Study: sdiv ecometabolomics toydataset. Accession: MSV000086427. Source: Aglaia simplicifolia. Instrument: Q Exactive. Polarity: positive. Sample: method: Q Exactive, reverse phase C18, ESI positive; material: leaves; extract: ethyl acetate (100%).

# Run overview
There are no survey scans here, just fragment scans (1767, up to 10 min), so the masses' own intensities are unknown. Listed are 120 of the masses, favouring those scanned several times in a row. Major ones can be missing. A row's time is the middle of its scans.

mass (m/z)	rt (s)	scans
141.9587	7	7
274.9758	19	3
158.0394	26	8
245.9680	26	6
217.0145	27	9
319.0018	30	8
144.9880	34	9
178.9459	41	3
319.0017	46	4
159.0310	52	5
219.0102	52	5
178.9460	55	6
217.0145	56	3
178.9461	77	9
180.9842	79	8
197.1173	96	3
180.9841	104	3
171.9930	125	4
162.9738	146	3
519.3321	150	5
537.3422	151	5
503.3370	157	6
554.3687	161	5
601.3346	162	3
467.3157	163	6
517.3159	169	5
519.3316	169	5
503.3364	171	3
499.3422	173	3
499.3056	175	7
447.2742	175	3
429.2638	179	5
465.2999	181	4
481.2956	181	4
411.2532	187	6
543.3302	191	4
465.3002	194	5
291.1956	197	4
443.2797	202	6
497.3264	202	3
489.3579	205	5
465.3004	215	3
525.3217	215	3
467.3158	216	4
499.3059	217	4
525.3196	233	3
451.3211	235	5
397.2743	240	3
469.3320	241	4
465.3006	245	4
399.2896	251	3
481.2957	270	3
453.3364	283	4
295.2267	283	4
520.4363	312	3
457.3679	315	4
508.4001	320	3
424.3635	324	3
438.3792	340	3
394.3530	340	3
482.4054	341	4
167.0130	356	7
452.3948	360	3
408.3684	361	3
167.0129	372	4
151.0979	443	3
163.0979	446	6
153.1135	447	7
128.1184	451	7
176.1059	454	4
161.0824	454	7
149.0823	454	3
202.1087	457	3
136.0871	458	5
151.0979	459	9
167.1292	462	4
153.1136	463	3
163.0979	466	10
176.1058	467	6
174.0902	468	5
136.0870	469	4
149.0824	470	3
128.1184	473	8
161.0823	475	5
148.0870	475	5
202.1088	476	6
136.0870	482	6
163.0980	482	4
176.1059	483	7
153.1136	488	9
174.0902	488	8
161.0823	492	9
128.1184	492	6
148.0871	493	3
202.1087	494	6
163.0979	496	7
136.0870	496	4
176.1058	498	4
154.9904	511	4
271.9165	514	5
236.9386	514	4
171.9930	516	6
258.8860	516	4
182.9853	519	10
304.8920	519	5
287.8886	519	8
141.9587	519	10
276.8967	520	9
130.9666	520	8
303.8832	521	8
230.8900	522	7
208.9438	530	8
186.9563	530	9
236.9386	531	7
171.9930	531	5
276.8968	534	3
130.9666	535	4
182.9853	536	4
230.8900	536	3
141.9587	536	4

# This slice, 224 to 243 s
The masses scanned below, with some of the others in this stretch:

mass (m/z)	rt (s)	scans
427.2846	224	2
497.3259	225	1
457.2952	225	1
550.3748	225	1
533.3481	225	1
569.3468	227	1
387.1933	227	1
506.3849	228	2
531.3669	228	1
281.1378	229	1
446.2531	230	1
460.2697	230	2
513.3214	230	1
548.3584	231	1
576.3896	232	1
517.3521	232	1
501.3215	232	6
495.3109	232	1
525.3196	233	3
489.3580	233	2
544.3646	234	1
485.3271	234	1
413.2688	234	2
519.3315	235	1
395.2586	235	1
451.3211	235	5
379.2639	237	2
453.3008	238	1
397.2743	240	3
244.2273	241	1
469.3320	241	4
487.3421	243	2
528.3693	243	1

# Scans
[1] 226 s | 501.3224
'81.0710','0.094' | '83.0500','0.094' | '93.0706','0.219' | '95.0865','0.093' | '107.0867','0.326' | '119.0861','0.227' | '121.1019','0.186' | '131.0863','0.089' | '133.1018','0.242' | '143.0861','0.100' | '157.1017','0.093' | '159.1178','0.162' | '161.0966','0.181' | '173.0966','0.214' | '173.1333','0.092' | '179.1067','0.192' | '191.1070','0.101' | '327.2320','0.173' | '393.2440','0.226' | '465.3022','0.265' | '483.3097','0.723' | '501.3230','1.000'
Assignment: Ion formula C30H45O6+; adduct and structure open.
Peak assignments: 501.3230 C30H45O6+ (precursor) | 465.3022 C30H41O4+ (loss of 2 H2O) | 327.2320 C22H31O2+ (loss of C8H14O4) | 191.1070 C12H15O2+ | 179.1067 C11H15O2+ | 173.1333 C13H17+ | 173.0966 C12H13O+ | 161.0966 C11H13O+ | 159.1178 C12H15+ | 157.1017 C12H13+ | 143.0861 C11H11+ | 131.0863 C10H11+ | 121.1019 C9H13+ | 119.0861 C9H11+ | 107.0867 C8H11+ | 95.0865 C7H11+ | 93.0706 C7H9+ | 83.0500 C5H7O+ | 81.0710 C6H9+

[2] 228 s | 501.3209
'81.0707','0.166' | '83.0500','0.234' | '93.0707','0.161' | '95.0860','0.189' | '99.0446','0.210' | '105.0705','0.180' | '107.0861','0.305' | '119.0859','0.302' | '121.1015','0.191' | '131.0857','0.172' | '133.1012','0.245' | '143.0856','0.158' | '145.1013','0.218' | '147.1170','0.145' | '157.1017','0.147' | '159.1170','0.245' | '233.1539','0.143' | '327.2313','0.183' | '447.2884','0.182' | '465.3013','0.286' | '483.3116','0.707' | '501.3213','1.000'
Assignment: Ion formula C30H45O6+; adduct and structure open.
Peak assignments: 501.3213 C30H45O6+ (precursor) | 483.3116 C30H43O5+ (loss of H2O) | 465.3013 C30H41O4+ (loss of 2 H2O) | 233.1539 C15H21O2+ | 159.1170 C12H15+ | 157.1017 C12H13+ | 147.1170 C11H15+ | 145.1013 C11H13+ | 143.0856 C11H11+ | 131.0857 C10H11+ | 121.1015 C9H13+ | 119.0859 C9H11+ | 107.0861 C8H11+ | 105.0705 C8H9+ | 99.0446 C5H7O2+ | 95.0860 C7H11+ | 93.0707 C7H9+ | 83.0500 C5H7O+ | 81.0707 C6H9+

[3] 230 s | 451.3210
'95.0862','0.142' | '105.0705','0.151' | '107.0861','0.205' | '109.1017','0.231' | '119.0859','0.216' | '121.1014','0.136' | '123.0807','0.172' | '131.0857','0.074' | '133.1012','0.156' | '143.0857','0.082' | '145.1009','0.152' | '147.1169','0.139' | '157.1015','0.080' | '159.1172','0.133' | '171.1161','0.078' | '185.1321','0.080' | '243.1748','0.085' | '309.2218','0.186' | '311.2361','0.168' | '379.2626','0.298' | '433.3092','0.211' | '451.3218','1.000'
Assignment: Ion formula C30H43O3+; adduct and structure open.
Peak assignments: 451.3218 C30H43O3+ (precursor) | 309.2218 C22H29O+ (loss of C8H14O2) | 243.1748 C17H23O+ | 185.1321 C14H17+ | 159.1172 C12H15+ | 157.1015 C12H13+ | 147.1169 C11H15+ | 145.1009 C11H13+ | 143.0857 C11H11+ | 131.0857 C10H11+ | 123.0807 C8H11O+ | 121.1014 C9H13+ | 119.0859 C9H11+ | 109.1017 C8H13+ | 107.0861 C8H11+ | 105.0705 C8H9+ | 95.0862 C7H11+

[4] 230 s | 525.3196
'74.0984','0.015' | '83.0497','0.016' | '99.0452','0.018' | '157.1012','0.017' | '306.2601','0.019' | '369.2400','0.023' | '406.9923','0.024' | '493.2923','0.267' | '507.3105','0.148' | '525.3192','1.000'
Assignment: Ion formula C30H46NaO6+; adduct and structure open.
Peak assignments: 525.3192 C30H46NaO6+ (precursor) | 507.3105 C30H44NaO5+ (loss of H2O) | 493.2923 C29H42NaO5+ (loss of CH4O) | 369.2400 C22H34NaO3+ (loss of C8H12O3) | 157.1012 C12H13+ | 99.0452 C5H7O2+ | 83.0497 C5H7O+

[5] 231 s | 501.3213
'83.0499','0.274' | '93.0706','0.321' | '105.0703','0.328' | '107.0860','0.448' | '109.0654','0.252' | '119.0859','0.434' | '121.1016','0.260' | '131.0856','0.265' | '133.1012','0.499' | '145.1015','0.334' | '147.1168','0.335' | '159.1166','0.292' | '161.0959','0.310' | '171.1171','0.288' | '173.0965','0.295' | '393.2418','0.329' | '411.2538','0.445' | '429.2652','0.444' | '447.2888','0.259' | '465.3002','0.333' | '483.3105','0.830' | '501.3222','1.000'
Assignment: Ion formula C30H45O6+; adduct and structure open.
Peak assignments: 501.3222 C30H45O6+ (precursor) | 483.3105 C30H43O5+ (loss of H2O) | 465.3002 C30H41O4+ (loss of 2 H2O) | 447.2888 C30H39O3+ (loss of 3 H2O) | 429.2652 C26H37O5+ (loss of C4H8O) | 411.2538 C26H35O4+ (loss of C4H10O2) | 173.0965 C12H13O+ | 171.1171 C13H15+ | 161.0959 C11H13O+ | 159.1166 C12H15+ | 147.1168 C11H15+ | 145.1015 C11H13+ | 131.0856 C10H11+ | 121.1016 C9H13+ | 119.0859 C9H11+ | 109.0654 C7H9O+ | 107.0860 C8H11+ | 105.0703 C8H9+ | 93.0706 C7H9+ | 83.0499 C5H7O+

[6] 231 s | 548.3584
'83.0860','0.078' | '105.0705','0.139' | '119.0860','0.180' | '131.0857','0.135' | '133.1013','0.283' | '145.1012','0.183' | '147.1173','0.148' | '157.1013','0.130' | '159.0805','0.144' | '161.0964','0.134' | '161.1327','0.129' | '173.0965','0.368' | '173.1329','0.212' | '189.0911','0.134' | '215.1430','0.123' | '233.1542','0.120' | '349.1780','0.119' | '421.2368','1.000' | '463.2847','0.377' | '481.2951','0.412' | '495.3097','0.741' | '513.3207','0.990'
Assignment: Ion formula probably C31H50NO7+.
Candidates for C31H46O7 [M+NH4]+, with the chance of each: methyl ganoderate A, COC(=O)C(C)CC(=O)CC(C)C1CC(O)C2(C)C3=C(C(=O)CC12C)C1(C)CCC(=O)C(C)(C)C1CC3O, p=13% | something else, p=87%
Peak assignments: 513.3207 C31H45O6+ (loss of H2O + NH3) | 481.2951 C30H41O5+ | 463.2847 C30H39O4+ | 233.1542 C15H21O2+ | 215.1430 C15H19O+ | 189.0911 C12H13O2+ | 173.1329 C13H17+ | 173.0965 C12H13O+ | 161.1327 C12H17+ | 161.0964 C11H13O+ | 159.0805 C11H11O+ | 157.1013 C12H13+ | 147.1173 C11H15+ | 145.1012 C11H13+ | 131.0857 C10H11+ | 119.0860 C9H11+ | 105.0705 C8H9+ | 83.0860 C6H11+

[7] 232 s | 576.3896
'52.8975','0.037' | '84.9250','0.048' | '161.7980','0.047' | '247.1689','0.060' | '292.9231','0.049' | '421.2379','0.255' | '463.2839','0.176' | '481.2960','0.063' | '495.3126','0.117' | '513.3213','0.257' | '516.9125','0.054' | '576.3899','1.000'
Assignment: Ion formula probably C33H54NO7+.
Peak assignments: 576.3899 C33H54NO7+ (precursor) | 513.3213 C31H45O6+ | 495.3126 C31H43O5+ | 481.2960 C30H41O5+ | 463.2839 C30H39O4+

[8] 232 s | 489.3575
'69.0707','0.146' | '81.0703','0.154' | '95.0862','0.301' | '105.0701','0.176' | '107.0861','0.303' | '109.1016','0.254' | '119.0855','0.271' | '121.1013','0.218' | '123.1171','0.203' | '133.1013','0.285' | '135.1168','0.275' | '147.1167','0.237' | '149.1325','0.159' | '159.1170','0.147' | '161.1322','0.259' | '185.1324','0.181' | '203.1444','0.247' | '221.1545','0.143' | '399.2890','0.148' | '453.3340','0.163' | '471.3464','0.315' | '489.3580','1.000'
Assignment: Ion formula C30H49O5+; adduct and structure open.
Peak assignments: 489.3580 C30H49O5+ (precursor) | 471.3464 C30H47O4+ (loss of H2O) | 399.2890 C26H39O3+ (loss of C4H10O2) | 221.1545 C14H21O2+ | 203.1444 C14H19O+ | 185.1324 C14H17+ | 161.1322 C12H17+ | 159.1170 C12H15+ | 149.1325 C11H17+ | 147.1167 C11H15+ | 135.1168 C10H15+ | 123.1171 C9H15+ | 121.1013 C9H13+ | 119.0855 C9H11+ | 109.1016 C8H13+ | 107.0861 C8H11+ | 105.0701 C8H9+ | 95.0862 C7H11+ | 81.0703 C6H9+ | 69.0707 C5H9+

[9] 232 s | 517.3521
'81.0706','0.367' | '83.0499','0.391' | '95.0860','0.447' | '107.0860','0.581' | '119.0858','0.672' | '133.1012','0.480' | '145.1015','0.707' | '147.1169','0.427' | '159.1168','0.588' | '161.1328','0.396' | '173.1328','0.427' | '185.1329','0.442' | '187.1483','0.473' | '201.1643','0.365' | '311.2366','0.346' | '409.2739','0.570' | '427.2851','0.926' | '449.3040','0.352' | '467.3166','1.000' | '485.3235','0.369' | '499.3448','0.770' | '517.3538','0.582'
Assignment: Ion formula C31H49O6+; adduct and structure open.
Peak assignments: 517.3538 C31H49O6+ (precursor) | 499.3448 C31H47O5+ (loss of H2O) | 467.3166 C30H43O4+ | 427.2851 C27H39O4+ (loss of C4H10O2) | 311.2366 C22H31O+ | 201.1643 C15H21+ | 187.1483 C14H19+ | 185.1329 C14H17+ | 173.1328 C13H17+ | 161.1328 C12H17+ | 159.1168 C12H15+ | 147.1169 C11H15+ | 145.1015 C11H13+ | 119.0858 C9H11+ | 107.0860 C8H11+ | 95.0860 C7H11+ | 83.0499 C5H7O+ | 81.0706 C6H9+

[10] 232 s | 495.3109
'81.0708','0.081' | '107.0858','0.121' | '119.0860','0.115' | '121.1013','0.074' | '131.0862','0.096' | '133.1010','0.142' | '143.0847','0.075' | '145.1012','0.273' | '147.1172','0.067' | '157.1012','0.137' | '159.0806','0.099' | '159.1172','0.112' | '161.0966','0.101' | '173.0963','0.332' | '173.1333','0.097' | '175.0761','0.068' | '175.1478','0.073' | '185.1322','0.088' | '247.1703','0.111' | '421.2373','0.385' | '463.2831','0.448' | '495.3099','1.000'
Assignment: Ion formula probably C31H43O5+.
Peak assignments: 495.3099 C31H43O5+ (precursor) | 421.2373 C27H33O4+ (loss of C4H10O) | 247.1703 C16H23O2+ | 185.1322 C14H17+ | 175.1478 C13H19+ | 175.0761 C11H11O2+ | 173.1333 C13H17+ | 173.0963 C12H13O+ | 161.0966 C11H13O+ | 159.1172 C12H15+ | 159.0806 C11H11O+ | 157.1012 C12H13+ | 147.1172 C11H15+ | 145.1012 C11H13+ | 131.0862 C10H11+ | 121.1013 C9H13+ | 119.0860 C9H11+ | 107.0858 C8H11+ | 81.0708 C6H9+

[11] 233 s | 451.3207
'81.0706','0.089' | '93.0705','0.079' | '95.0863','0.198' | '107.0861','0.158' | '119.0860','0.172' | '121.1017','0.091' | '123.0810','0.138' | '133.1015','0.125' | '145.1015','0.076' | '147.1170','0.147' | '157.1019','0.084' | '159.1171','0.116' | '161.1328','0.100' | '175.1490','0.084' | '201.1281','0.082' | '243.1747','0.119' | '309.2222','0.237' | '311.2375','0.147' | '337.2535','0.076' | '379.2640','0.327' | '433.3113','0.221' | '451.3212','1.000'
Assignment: Ion formula C30H43O3+; adduct and structure open.
Peak assignments: 451.3212 C30H43O3+ (precursor) | 433.3113 C30H41O2+ (loss of H2O) | 379.2640 C26H35O2+ (loss of C4H8O) | 337.2535 C24H33O+ (loss of C6H10O2) | 311.2375 C22H31O+ (loss of C8H12O2) | 309.2222 C22H29O+ (loss of C8H14O2) | 243.1747 C17H23O+ | 201.1281 C14H17O+ | 175.1490 C13H19+ | 161.1328 C12H17+ | 159.1171 C12H15+ | 157.1019 C12H13+ | 147.1170 C11H15+ | 145.1015 C11H13+ | 123.0810 C8H11O+ | 121.1017 C9H13+ | 119.0860 C9H11+ | 107.0861 C8H11+ | 95.0863 C7H11+ | 93.0705 C7H9+ | 81.0706 C6H9+

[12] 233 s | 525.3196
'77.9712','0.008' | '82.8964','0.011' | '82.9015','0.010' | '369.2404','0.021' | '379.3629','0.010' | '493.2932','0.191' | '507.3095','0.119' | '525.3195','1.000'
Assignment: Ion formula C30H46NaO6+; adduct and structure open.
Peak assignments: 525.3195 C30H46NaO6+ (precursor) | 507.3095 C30H44NaO5+ (loss of H2O) | 493.2932 C29H42NaO5+ (loss of CH4O) | 369.2404 C22H34NaO3+ (loss of C8H12O3)

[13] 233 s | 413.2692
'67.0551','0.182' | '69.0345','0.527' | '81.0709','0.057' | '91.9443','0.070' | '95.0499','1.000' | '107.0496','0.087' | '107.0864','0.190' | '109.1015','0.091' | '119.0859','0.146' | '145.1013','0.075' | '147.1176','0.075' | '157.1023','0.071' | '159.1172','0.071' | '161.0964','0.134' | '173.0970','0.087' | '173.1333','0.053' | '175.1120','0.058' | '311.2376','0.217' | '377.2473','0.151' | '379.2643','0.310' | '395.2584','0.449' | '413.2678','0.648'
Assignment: Ion formula C26H37O4+; adduct and structure open.
Peak assignments: 413.2678 C26H37O4+ (precursor) | 395.2584 C26H35O3+ (loss of H2O) | 377.2473 C26H33O2+ (loss of 2 H2O) | 311.2376 C22H31O+ (loss of C4H6O3) | 175.1120 C12H15O+ | 173.1333 C13H17+ | 173.0970 C12H13O+ | 161.0964 C11H13O+ | 159.1172 C12H15+ | 157.1023 C12H13+ | 147.1176 C11H15+ | 145.1013 C11H13+ | 119.0859 C9H11+ | 109.1015 C8H13+ | 107.0864 C8H11+ | 107.0496 C7H7O+ | 95.0499 C6H7O+ | 81.0709 C6H9+ | 69.0345 C4H5O+ | 67.0551 C5H7+

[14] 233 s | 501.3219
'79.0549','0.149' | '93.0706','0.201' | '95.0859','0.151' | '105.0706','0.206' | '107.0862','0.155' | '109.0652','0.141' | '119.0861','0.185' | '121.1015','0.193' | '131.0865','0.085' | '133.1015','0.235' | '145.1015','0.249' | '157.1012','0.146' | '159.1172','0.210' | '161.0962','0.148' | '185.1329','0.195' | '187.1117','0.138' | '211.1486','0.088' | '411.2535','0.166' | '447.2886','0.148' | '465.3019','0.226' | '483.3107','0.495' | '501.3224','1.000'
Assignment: Ion formula C30H45O6+; adduct and structure open.
Peak assignments: 501.3224 C30H45O6+ (precursor) | 483.3107 C30H43O5+ (loss of H2O) | 465.3019 C30H41O4+ (loss of 2 H2O) | 411.2535 C26H35O4+ (loss of C4H10O2) | 211.1486 C16H19+ | 187.1117 C13H15O+ | 185.1329 C14H17+ | 161.0962 C11H13O+ | 159.1172 C12H15+ | 157.1012 C12H13+ | 145.1015 C11H13+ | 131.0865 C10H11+ | 121.1015 C9H13+ | 119.0861 C9H11+ | 109.0652 C7H9O+ | 107.0862 C8H11+ | 105.0706 C8H9+ | 95.0859 C7H11+ | 93.0706 C7H9+ | 79.0549 C6H7+

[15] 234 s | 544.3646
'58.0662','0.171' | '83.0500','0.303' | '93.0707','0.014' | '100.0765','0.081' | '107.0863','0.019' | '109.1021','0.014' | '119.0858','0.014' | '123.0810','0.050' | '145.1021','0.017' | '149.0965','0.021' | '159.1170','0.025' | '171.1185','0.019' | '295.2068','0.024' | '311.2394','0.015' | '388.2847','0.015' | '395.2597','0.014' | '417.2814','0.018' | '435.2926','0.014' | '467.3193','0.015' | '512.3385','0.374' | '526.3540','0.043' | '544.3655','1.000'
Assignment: Ion formula probably C32H50NO6+.
Peak assignments: 544.3655 C32H50NO6+ (precursor) | 526.3540 C32H48NO5+ (loss of H2O) | 512.3385 C31H46NO5+ (loss of CH4O) | 417.2814 C29H37O2+ | 388.2847 C24H38NO3+ (loss of C8H12O3) | 295.2068 C21H27O+ | 159.1170 C12H15+ | 149.0965 C10H13O+ | 145.1021 C11H13+ | 123.0810 C8H11O+ | 107.0863 C8H11+ | 100.0765 C5H10NO+ | 83.0500 C5H7O+ | 58.0662 C3H8N+

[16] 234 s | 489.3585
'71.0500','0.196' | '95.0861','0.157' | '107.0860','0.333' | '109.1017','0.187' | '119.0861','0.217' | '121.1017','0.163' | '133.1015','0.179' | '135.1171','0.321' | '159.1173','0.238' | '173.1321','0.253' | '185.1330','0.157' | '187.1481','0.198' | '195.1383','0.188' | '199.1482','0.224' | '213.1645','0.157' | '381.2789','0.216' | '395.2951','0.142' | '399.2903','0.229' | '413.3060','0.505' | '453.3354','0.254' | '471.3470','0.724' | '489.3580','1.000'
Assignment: Ion formula C30H49O5+; adduct and structure open.
Peak assignments: 489.3580 C30H49O5+ (precursor) | 471.3470 C30H47O4+ (loss of H2O) | 413.3060 C27H41O3+ (loss of C3H8O2) | 399.2903 C26H39O3+ (loss of C4H10O2) | 395.2951 C27H39O2+ | 213.1645 C16H21+ | 199.1482 C15H19+ | 195.1383 C12H19O2+ | 187.1481 C14H19+ | 185.1330 C14H17+ | 173.1321 C13H17+ | 159.1173 C12H15+ | 135.1171 C10H15+ | 121.1017 C9H13+ | 119.0861 C9H11+ | 109.1017 C8H13+ | 107.0860 C8H11+ | 95.0861 C7H11+ | 71.0500 C4H7O+

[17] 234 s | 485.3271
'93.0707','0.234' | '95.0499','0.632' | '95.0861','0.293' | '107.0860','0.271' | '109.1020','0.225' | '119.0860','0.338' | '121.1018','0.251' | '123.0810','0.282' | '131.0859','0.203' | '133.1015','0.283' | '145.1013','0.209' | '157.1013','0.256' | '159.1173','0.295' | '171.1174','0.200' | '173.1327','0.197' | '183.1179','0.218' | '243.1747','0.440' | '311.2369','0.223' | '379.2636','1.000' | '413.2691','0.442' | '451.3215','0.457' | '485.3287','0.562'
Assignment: Ion formula C30H45O5+; adduct and structure open.
Peak assignments: 485.3287 C30H45O5+ (precursor) | 413.2691 C26H37O4+ (loss of C4H8O) | 379.2636 C26H35O2+ (loss of C4H10O3) | 311.2369 C22H31O+ (loss of C8H14O4) | 243.1747 C17H23O+ | 183.1179 C14H15+ | 173.1327 C13H17+ | 171.1174 C13H15+ | 159.1173 C12H15+ | 157.1013 C12H13+ | 145.1013 C11H13+ | 131.0859 C10H11+ | 123.0810 C8H11O+ | 121.1018 C9H13+ | 119.0860 C9H11+ | 109.1020 C8H13+ | 107.0860 C8H11+ | 95.0861 C7H11+ | 95.0499 C6H7O+ | 93.0707 C7H9+

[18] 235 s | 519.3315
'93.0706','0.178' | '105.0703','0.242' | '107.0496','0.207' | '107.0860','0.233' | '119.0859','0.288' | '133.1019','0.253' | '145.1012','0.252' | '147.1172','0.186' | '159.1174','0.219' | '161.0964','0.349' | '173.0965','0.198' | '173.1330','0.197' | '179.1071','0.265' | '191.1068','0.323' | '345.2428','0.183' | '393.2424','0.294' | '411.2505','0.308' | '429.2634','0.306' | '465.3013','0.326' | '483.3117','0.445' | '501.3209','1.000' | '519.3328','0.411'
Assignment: Ion formula C30H47O7+; adduct and structure open.
Peak assignments: 519.3328 C30H47O7+ (precursor) | 501.3209 C30H45O6+ (loss of H2O) | 483.3117 C30H43O5+ (loss of 2 H2O) | 465.3013 C30H41O4+ (loss of 3 H2O) | 429.2634 C26H37O5+ (loss of C4H10O2) | 345.2428 C22H33O3+ (loss of C8H14O4) | 191.1068 C12H15O2+ | 179.1071 C11H15O2+ | 173.1330 C13H17+ | 173.0965 C12H13O+ | 161.0964 C11H13O+ | 159.1174 C12H15+ | 147.1172 C11H15+ | 145.1012 C11H13+ | 119.0859 C9H11+ | 107.0860 C8H11+ | 107.0496 C7H7O+ | 105.0703 C8H9+ | 93.0706 C7H9+

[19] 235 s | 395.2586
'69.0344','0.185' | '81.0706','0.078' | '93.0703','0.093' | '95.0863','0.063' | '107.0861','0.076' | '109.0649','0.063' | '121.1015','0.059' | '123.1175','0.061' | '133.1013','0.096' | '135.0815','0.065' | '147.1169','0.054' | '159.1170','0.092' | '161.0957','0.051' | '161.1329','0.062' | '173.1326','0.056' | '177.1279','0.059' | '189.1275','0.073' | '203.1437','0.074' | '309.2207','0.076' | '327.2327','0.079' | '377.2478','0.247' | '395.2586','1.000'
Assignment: Ion formula C26H35O3+; adduct and structure open.
Peak assignments: 395.2586 C26H35O3+ (precursor) | 377.2478 C26H33O2+ (loss of H2O) | 327.2327 C22H31O2+ (loss of C4H4O) | 203.1437 C14H19O+ (loss of C12H16O2) | 189.1275 C13H17O+ | 177.1279 C12H17O+ | 173.1326 C13H17+ | 161.1329 C12H17+ | 161.0957 C11H13O+ | 159.1170 C12H15+ | 147.1169 C11H15+ | 135.0815 C9H11O+ | 123.1175 C9H15+ | 121.1015 C9H13+ | 109.0649 C7H9O+ | 107.0861 C8H11+ | 95.0863 C7H11+ | 93.0703 C7H9+ | 81.0706 C6H9+ | 69.0344 C4H5O+

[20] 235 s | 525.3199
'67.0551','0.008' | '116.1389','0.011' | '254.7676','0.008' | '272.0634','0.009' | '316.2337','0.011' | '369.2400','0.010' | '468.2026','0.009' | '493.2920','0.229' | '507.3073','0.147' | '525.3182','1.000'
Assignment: Ion formula C30H46NaO6+; adduct and structure open.
Peak assignments: 525.3182 C30H46NaO6+ (precursor) | 493.2920 C29H42NaO5+ (loss of CH4O) | 369.2400 C22H34NaO3+ (loss of C8H12O3)

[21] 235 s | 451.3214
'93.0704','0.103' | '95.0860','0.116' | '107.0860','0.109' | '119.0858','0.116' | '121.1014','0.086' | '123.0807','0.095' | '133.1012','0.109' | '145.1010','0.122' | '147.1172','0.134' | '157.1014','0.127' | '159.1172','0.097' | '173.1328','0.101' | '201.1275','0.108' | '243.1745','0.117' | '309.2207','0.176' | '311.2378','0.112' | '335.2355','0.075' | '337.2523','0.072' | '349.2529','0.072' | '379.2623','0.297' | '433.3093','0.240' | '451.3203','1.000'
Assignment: Ion formula C30H43O3+; adduct and structure open.
Peak assignments: 451.3203 C30H43O3+ (precursor) | 349.2529 C25H33O+ (loss of C5H10O2) | 337.2523 C24H33O+ (loss of C6H10O2) | 311.2378 C22H31O+ (loss of C8H12O2) | 243.1745 C17H23O+ | 201.1275 C14H17O+ | 173.1328 C13H17+ | 159.1172 C12H15+ | 157.1014 C12H13+ | 147.1172 C11H15+ | 145.1010 C11H13+ | 123.0807 C8H11O+ | 121.1014 C9H13+ | 119.0858 C9H11+ | 107.0860 C8H11+ | 95.0860 C7H11+ | 93.0704 C7H9+

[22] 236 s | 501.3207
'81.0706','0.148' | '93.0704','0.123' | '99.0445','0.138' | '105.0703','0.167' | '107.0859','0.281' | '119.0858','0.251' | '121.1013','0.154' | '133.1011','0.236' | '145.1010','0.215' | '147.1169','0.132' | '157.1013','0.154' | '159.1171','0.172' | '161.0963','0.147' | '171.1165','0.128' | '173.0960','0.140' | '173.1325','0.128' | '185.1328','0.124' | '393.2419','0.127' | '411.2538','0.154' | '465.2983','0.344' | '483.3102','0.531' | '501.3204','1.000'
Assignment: Ion formula C30H45O6+; adduct and structure open.
Peak assignments: 501.3204 C30H45O6+ (precursor) | 483.3102 C30H43O5+ (loss of H2O) | 411.2538 C26H35O4+ (loss of C4H10O2) | 185.1328 C14H17+ | 173.1325 C13H17+ | 173.0960 C12H13O+ | 171.1165 C13H15+ | 161.0963 C11H13O+ | 159.1171 C12H15+ | 157.1013 C12H13+ | 147.1169 C11H15+ | 145.1010 C11H13+ | 121.1013 C9H13+ | 119.0858 C9H11+ | 107.0859 C8H11+ | 105.0703 C8H9+ | 99.0445 C5H7O2+ | 93.0704 C7H9+ | 81.0706 C6H9+

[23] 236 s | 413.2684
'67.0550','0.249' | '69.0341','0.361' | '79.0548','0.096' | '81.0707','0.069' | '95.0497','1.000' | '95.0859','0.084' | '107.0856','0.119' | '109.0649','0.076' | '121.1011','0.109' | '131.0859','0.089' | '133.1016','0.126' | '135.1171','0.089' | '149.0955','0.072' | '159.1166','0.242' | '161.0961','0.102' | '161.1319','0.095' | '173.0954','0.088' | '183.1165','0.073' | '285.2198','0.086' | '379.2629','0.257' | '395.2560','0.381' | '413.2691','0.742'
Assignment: Ion formula C26H37O4+; adduct and structure open.
Peak assignments: 413.2691 C26H37O4+ (precursor) | 183.1165 C14H15+ | 161.0961 C11H13O+ | 159.1166 C12H15+ | 135.1171 C10H15+ | 131.0859 C10H11+ | 121.1011 C9H13+ | 109.0649 C7H9O+ | 107.0856 C8H11+ | 95.0859 C7H11+ | 95.0497 C6H7O+ | 81.0707 C6H9+ | 79.0548 C6H7+ | 69.0341 C4H5O+ | 67.0550 C5H7+

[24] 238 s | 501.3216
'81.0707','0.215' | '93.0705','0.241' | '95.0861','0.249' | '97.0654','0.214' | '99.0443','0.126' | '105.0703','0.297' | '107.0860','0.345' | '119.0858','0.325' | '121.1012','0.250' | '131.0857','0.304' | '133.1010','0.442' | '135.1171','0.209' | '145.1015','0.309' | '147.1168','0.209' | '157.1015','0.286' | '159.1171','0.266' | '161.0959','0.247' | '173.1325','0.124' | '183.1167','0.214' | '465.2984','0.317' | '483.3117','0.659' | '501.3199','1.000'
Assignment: Ion formula C30H45O6+; adduct and structure open.
Peak assignments: 501.3199 C30H45O6+ (precursor) | 483.3117 C30H43O5+ (loss of H2O) | 183.1167 C14H15+ | 173.1325 C13H17+ | 161.0959 C11H13O+ | 159.1171 C12H15+ | 157.1015 C12H13+ | 147.1168 C11H15+ | 145.1015 C11H13+ | 135.1171 C10H15+ | 131.0857 C10H11+ | 121.1012 C9H13+ | 119.0858 C9H11+ | 107.0860 C8H11+ | 105.0703 C8H9+ | 99.0443 C5H7O2+ | 97.0654 C6H9O+ | 95.0861 C7H11+ | 93.0705 C7H9+ | 81.0707 C6H9+

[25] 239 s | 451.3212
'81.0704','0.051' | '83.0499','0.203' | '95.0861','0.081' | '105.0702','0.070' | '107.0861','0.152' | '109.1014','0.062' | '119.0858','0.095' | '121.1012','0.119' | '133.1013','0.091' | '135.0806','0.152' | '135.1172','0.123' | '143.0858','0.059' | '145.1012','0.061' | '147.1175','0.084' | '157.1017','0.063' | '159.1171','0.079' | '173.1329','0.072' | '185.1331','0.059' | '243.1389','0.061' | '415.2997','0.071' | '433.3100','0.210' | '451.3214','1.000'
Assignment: Level 3: related to the [M+H-H2O]+ ion of enoxolone, CC1(C(=O)O)CCC2(C)CCC3(C)C(=CC(=O)C4C5(C)CCC(O)C(C)(C)C5CCC43C)C2C1, with -H2 (-2.0157 Da). That gives C30H43O3+. The scaffold is a hypothesis.
Peak assignments: 451.3214 C30H43O3+ (precursor) | 433.3100 C30H41O2+ (loss of H2O) | 185.1331 C14H17+ | 173.1329 C13H17+ | 159.1171 C12H15+ | 157.1017 C12H13+ | 147.1175 C11H15+ | 145.1012 C11H13+ | 143.0858 C11H11+ | 135.1172 C10H15+ | 135.0806 C9H11O+ | 121.1012 C9H13+ | 119.0858 C9H11+ | 109.1014 C8H13+ | 107.0861 C8H11+ | 105.0702 C8H9+ | 95.0861 C7H11+ | 81.0704 C6H9+

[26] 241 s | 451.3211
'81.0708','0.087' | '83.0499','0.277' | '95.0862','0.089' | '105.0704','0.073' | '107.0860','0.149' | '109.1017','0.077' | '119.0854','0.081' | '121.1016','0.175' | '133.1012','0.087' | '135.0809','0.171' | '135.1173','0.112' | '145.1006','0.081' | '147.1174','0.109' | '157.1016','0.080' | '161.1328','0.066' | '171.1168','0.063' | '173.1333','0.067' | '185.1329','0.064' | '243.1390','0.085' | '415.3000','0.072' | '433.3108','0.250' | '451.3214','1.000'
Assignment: Ion formula C30H43O3+; adduct and structure open. Class: Prenol lipids.
Peak assignments: 451.3214 C30H43O3+ (precursor) | 433.3108 C30H41O2+ (loss of H2O) | 415.3000 C30H39O+ (loss of 2 H2O) | 243.1390 C16H19O2+ | 185.1329 C14H17+ | 173.1333 C13H17+ | 171.1168 C13H15+ | 161.1328 C12H17+ | 157.1016 C12H13+ | 147.1174 C11H15+ | 135.1173 C10H15+ | 135.0809 C9H11O+ | 121.1016 C9H13+ | 119.0854 C9H11+ | 109.1017 C8H13+ | 107.0860 C8H11+ | 105.0704 C8H9+ | 95.0862 C7H11+ | 83.0499 C5H7O+ | 81.0708 C6H9+

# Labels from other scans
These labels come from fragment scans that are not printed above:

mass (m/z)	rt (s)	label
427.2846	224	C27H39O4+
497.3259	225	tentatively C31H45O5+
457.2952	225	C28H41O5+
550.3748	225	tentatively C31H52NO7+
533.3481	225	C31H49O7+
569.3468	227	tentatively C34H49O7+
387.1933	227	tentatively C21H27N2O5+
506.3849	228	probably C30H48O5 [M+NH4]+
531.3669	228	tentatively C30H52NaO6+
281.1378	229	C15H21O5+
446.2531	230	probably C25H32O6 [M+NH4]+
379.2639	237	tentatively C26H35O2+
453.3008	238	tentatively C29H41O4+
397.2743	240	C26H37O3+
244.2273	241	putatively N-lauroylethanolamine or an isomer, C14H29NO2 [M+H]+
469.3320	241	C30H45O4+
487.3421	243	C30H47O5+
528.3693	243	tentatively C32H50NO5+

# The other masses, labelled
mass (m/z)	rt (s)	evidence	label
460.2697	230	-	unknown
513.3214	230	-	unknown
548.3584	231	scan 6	tentatively C31H50NO7+
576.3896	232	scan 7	tentatively C33H54NO7+
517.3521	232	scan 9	C31H49O6+
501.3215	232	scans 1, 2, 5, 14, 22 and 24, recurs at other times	C30H45O6+ (perhaps background, or a peak's tail)
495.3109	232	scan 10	tentatively C31H43O5+
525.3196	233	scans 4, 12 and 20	C30H46NaO6+
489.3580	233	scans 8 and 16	C30H49O5+
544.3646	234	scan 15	tentatively C32H50NO6+
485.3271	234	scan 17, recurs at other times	C30H45O5+ (perhaps background, or a peak's tail)
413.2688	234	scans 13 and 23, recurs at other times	C26H37O4+ (perhaps background, or a peak's tail)
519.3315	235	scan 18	C30H47O7+
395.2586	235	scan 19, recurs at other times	C26H35O3+ (perhaps background, or a peak's tail)
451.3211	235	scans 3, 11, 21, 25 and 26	C30H43O3+